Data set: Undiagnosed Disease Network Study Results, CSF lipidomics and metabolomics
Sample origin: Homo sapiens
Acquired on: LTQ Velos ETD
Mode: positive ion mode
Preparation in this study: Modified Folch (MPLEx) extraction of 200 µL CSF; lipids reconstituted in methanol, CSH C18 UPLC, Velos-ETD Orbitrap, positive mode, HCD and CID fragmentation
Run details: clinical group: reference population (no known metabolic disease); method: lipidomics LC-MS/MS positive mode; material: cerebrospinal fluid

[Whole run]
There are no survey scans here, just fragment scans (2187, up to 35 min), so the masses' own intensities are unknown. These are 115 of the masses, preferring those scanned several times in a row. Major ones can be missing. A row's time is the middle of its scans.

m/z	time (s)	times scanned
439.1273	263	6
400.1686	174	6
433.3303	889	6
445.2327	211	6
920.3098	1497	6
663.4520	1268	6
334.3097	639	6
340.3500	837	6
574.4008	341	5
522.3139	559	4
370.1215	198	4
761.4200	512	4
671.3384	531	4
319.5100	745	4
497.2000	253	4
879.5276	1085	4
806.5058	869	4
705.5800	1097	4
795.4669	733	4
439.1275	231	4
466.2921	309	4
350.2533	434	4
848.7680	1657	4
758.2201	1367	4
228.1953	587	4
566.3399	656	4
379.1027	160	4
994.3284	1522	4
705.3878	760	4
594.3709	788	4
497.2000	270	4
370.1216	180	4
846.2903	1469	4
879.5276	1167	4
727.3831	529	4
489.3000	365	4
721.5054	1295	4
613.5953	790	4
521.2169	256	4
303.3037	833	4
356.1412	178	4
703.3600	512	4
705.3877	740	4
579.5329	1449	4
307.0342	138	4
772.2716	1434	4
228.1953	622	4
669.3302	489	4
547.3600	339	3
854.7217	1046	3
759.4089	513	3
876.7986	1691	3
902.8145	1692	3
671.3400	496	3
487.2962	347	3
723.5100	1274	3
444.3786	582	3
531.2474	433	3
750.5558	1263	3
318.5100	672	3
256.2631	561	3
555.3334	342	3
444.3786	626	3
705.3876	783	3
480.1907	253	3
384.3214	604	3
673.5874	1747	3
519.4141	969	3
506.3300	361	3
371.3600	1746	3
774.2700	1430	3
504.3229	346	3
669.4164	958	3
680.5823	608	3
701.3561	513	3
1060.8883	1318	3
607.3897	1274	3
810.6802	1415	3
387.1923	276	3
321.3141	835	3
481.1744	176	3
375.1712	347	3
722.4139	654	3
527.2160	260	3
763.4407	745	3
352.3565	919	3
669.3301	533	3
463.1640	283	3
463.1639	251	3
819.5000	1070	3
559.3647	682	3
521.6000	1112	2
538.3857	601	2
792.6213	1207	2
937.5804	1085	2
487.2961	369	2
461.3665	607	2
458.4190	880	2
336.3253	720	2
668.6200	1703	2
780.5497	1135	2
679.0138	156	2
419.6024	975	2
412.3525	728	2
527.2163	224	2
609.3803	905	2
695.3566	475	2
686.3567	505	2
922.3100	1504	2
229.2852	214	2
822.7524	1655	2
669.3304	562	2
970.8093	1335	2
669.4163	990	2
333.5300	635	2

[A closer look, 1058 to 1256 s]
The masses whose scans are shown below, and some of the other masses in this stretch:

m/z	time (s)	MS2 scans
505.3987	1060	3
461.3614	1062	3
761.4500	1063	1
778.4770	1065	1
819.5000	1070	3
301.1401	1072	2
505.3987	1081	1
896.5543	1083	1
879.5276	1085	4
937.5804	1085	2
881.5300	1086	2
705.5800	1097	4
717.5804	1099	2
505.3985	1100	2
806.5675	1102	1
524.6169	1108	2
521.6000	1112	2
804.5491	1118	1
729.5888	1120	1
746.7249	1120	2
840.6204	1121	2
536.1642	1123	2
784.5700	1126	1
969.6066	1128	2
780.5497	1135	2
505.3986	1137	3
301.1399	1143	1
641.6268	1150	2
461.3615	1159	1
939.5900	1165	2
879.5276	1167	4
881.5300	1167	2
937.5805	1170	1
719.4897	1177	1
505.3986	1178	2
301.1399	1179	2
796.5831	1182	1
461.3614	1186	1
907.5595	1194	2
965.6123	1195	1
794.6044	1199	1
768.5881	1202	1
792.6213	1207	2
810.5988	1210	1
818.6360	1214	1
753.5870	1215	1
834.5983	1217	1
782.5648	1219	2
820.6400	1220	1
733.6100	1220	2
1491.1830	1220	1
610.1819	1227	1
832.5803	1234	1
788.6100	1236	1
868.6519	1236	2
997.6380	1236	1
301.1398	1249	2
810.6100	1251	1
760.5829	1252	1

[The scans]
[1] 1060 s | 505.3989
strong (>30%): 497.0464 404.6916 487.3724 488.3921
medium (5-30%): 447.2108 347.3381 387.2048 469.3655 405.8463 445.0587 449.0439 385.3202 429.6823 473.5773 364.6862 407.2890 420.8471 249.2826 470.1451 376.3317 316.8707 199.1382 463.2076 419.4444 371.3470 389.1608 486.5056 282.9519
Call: Ion formula probably C30H53N2O4+. This scan alone may not settle the call. Much of the strong signal is not assigned to this ion.

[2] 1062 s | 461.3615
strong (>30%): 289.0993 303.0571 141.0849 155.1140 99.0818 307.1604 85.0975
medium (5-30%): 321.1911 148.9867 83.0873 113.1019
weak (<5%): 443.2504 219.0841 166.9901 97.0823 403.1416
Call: The ion is C29H49O4+. This scan alone may not settle the call. Much of the strong signal is not assigned to this ion.

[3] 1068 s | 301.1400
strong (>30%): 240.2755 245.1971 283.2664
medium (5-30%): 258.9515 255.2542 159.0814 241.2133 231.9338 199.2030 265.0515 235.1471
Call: Ion formula probably C16H22NaO4+. This scan alone may not settle the call.

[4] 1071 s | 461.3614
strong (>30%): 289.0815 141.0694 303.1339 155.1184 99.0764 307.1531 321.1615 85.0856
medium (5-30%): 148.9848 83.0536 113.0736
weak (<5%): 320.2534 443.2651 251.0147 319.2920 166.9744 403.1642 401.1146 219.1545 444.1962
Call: Ion formula probably C29H49O4+. This scan alone may not settle the call. Much of the strong signal is not assigned to this ion.

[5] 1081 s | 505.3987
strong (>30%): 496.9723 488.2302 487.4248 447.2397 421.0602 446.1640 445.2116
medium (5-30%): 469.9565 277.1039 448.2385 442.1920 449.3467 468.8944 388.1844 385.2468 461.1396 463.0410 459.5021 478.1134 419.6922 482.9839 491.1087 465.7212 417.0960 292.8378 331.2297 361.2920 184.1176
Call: Ion formula probably C30H53N2O4+. This scan alone may not settle the call. Much of the strong signal is not assigned to this ion.

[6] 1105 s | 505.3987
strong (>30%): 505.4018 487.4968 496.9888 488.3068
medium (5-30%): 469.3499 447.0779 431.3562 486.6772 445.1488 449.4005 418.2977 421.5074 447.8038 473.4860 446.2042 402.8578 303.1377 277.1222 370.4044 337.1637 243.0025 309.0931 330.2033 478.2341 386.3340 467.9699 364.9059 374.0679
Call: Ion formula probably C30H53N2O4+. This scan alone may not settle the call. Much of the strong signal is not assigned to this ion.

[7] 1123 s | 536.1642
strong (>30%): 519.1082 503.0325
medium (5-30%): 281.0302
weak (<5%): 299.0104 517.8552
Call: Likely siloxane background ion. This scan alone may not settle the call.

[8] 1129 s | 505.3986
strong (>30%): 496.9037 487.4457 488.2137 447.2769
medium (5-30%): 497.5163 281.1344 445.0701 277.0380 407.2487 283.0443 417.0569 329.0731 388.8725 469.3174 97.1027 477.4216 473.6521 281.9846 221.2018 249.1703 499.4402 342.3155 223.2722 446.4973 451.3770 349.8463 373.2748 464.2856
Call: Ion formula probably C30H53N2O4+. This scan alone may not settle the call. Much of the strong signal is not assigned to this ion.

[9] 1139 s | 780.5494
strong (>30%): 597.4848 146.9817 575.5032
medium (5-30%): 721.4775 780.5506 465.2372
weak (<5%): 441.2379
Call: Ion C42H80NNaO8P+, likely [M+Na]+ of C42H80NO8P; structure open. Class: Glycerophospholipids.
Fragment ions: 146.9817 C2H5NaO4P+; 465.2372 C23H39NaO6P+; 575.5032 C37H67O4+; 721.4775 C39H71NaO8P+ (C3H9N lost); 780.5506 C42H80NNaO8P+ (precursor)

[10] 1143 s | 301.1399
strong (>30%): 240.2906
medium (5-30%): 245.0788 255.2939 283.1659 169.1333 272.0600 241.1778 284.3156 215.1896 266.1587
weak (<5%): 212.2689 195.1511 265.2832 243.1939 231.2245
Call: The ion is C16H22NaO4+. This ion alone may not settle the call.

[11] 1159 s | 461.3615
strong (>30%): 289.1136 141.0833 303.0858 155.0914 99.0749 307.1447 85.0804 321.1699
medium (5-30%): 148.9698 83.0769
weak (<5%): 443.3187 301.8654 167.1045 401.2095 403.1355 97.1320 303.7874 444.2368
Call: Ion formula probably C29H49O4+. This scan alone may not settle the call. Much of the strong signal is not assigned to this ion.

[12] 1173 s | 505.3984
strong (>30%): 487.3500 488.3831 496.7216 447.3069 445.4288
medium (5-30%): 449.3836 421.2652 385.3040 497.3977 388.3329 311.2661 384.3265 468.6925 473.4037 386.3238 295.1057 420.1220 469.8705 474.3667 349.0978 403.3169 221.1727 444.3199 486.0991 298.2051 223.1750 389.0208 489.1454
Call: Ion formula probably C30H53N2O4+. This scan alone may not settle the call.

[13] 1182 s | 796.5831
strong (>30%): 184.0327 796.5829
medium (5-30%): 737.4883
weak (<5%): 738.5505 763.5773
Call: The ion is C45H83NO8P+. This scan alone may not settle the call.

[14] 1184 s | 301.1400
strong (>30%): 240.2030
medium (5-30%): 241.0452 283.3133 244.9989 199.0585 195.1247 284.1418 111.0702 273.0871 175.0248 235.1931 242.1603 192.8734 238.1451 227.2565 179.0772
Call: The ion is C16H22NaO4+. This ion alone may not settle the call.

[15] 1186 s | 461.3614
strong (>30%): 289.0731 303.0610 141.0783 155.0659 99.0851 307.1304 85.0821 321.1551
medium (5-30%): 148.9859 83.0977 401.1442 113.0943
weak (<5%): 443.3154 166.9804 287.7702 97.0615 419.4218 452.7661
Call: The ion is C29H49O4+. This scan alone may not settle the call. Much of the strong signal is not assigned to this ion.

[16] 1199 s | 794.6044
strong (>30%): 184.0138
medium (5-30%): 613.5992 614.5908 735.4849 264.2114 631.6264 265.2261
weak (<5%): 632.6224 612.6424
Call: Probably PC O-38:5, C46H84NO7P, as [M+H]+. This ion alone may not settle the call.

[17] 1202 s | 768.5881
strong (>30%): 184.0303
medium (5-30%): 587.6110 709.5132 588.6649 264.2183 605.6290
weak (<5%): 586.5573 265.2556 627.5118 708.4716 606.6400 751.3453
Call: Probably PC O-36:4, C44H82NO7P, as [M+H]+.
Fragment ions: 587.6110 C41H79O+

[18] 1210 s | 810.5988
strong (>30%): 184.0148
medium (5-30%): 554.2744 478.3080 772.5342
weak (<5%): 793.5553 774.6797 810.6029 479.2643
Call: Probably PC 38:4, C46H84NO8P, as [M+H]+.
Fragment ions: 184.0148 C7H7NO3P+; 478.3080 C27H45NO4P+; 810.6029 C46H85NO8P+ (precursor)

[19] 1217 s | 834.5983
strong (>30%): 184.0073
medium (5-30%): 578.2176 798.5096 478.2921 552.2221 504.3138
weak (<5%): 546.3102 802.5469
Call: A weak lead: PC 40:6, C48H84NO8P, [M+H]+. This scan alone may not settle the call.
Fragment ions: 478.2921 C23H45NO7P+

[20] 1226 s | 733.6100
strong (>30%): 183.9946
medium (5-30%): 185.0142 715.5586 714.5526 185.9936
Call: Ion formula probably C42H86O7P+. This scan alone may not settle the call. Much of the strong signal is not assigned to this ion.

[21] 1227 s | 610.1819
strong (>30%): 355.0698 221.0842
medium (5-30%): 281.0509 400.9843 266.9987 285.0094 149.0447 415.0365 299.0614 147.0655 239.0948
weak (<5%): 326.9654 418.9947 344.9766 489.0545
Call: Low-mass fragments fit 149.0447 C5H9O5+, 147.0655 C6H11O4+. Formula: undetermined. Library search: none.

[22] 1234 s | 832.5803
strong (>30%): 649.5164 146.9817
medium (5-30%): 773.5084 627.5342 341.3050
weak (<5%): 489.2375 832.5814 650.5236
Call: A weak lead: PC 38:4, C46H84NO8P, [M+Na]+.
Fragment ions: 146.9817 C2H5NaO4P+; 341.3050 C21H41O3+; 489.2375 C25H39NaO6P+; 627.5342 C41H71O4+; 773.5084 C43H75NaO8P+ (C3H9N lost); 832.5814 C46H84NNaO8P+ (precursor)

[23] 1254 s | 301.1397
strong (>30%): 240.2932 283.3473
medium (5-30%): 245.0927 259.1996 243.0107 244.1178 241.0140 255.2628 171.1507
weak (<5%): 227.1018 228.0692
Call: Ion formula probably C16H22NaO4+. This scan alone may not settle the call.

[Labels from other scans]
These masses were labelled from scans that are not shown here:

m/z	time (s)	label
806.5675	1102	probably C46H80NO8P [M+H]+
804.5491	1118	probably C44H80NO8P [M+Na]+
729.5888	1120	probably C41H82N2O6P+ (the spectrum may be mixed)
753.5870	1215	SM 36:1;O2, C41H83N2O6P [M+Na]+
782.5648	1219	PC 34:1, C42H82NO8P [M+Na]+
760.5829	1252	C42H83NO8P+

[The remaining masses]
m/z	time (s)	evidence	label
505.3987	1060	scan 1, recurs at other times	tentatively C30H53N2O4+ (the spectrum may be mixed) (perhaps background, or a peak's tail)
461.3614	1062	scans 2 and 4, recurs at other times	probably C29H49O4+ (the spectrum may be mixed) (perhaps background, or a peak's tail)
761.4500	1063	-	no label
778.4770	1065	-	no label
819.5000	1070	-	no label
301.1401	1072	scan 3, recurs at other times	tentatively C16H22NaO4+ (perhaps background, or a peak's tail)
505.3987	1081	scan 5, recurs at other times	tentatively C30H53N2O4+ (the spectrum may be mixed) (perhaps background, or a peak's tail)
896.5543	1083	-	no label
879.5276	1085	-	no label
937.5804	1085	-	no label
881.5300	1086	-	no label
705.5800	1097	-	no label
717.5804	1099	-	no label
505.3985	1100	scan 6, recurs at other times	tentatively C30H53N2O4+ (the spectrum may be mixed) (perhaps background, or a peak's tail)
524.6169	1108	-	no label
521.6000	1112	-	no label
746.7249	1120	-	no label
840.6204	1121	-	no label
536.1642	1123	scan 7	probably a siloxane background ion
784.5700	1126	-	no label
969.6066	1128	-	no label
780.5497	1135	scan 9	probably C42H80NO8P [M+Na]+
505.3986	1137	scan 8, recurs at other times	tentatively C30H53N2O4+ (the spectrum may be mixed) (perhaps background, or a peak's tail)
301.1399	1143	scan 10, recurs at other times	probably C16H22NaO4+ (perhaps background, or a peak's tail)
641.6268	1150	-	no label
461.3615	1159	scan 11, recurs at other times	tentatively C29H49O4+ (the spectrum may be mixed) (perhaps background, or a peak's tail)
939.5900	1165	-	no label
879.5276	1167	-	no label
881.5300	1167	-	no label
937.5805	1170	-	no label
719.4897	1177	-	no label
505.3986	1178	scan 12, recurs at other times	tentatively C30H53N2O4+ (perhaps background, or a peak's tail)
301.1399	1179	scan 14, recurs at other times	probably C16H22NaO4+ (perhaps background, or a peak's tail)
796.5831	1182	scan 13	probably C45H83NO8P+
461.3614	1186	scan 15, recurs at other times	probably C29H49O4+ (the spectrum may be mixed) (perhaps background, or a peak's tail)
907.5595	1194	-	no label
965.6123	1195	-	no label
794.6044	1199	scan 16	likely PC O-38:5, C46H84NO7P [M+H]+
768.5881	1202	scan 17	likely PC O-36:4, C44H82NO7P [M+H]+
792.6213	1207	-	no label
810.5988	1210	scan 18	likely PC 38:4, C46H84NO8P [M+H]+
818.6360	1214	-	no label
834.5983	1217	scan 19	tentatively PC 40:6, C48H84NO8P [M+H]+
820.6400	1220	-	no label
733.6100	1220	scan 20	tentatively C42H86O7P+ (the spectrum may be mixed)
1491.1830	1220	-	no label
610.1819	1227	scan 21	no label
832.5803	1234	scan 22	tentatively PC 38:4, C46H84NO8P [M+Na]+
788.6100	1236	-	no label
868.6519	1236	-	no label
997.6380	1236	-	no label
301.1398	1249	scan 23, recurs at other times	tentatively C16H22NaO4+ (perhaps background, or a peak's tail)
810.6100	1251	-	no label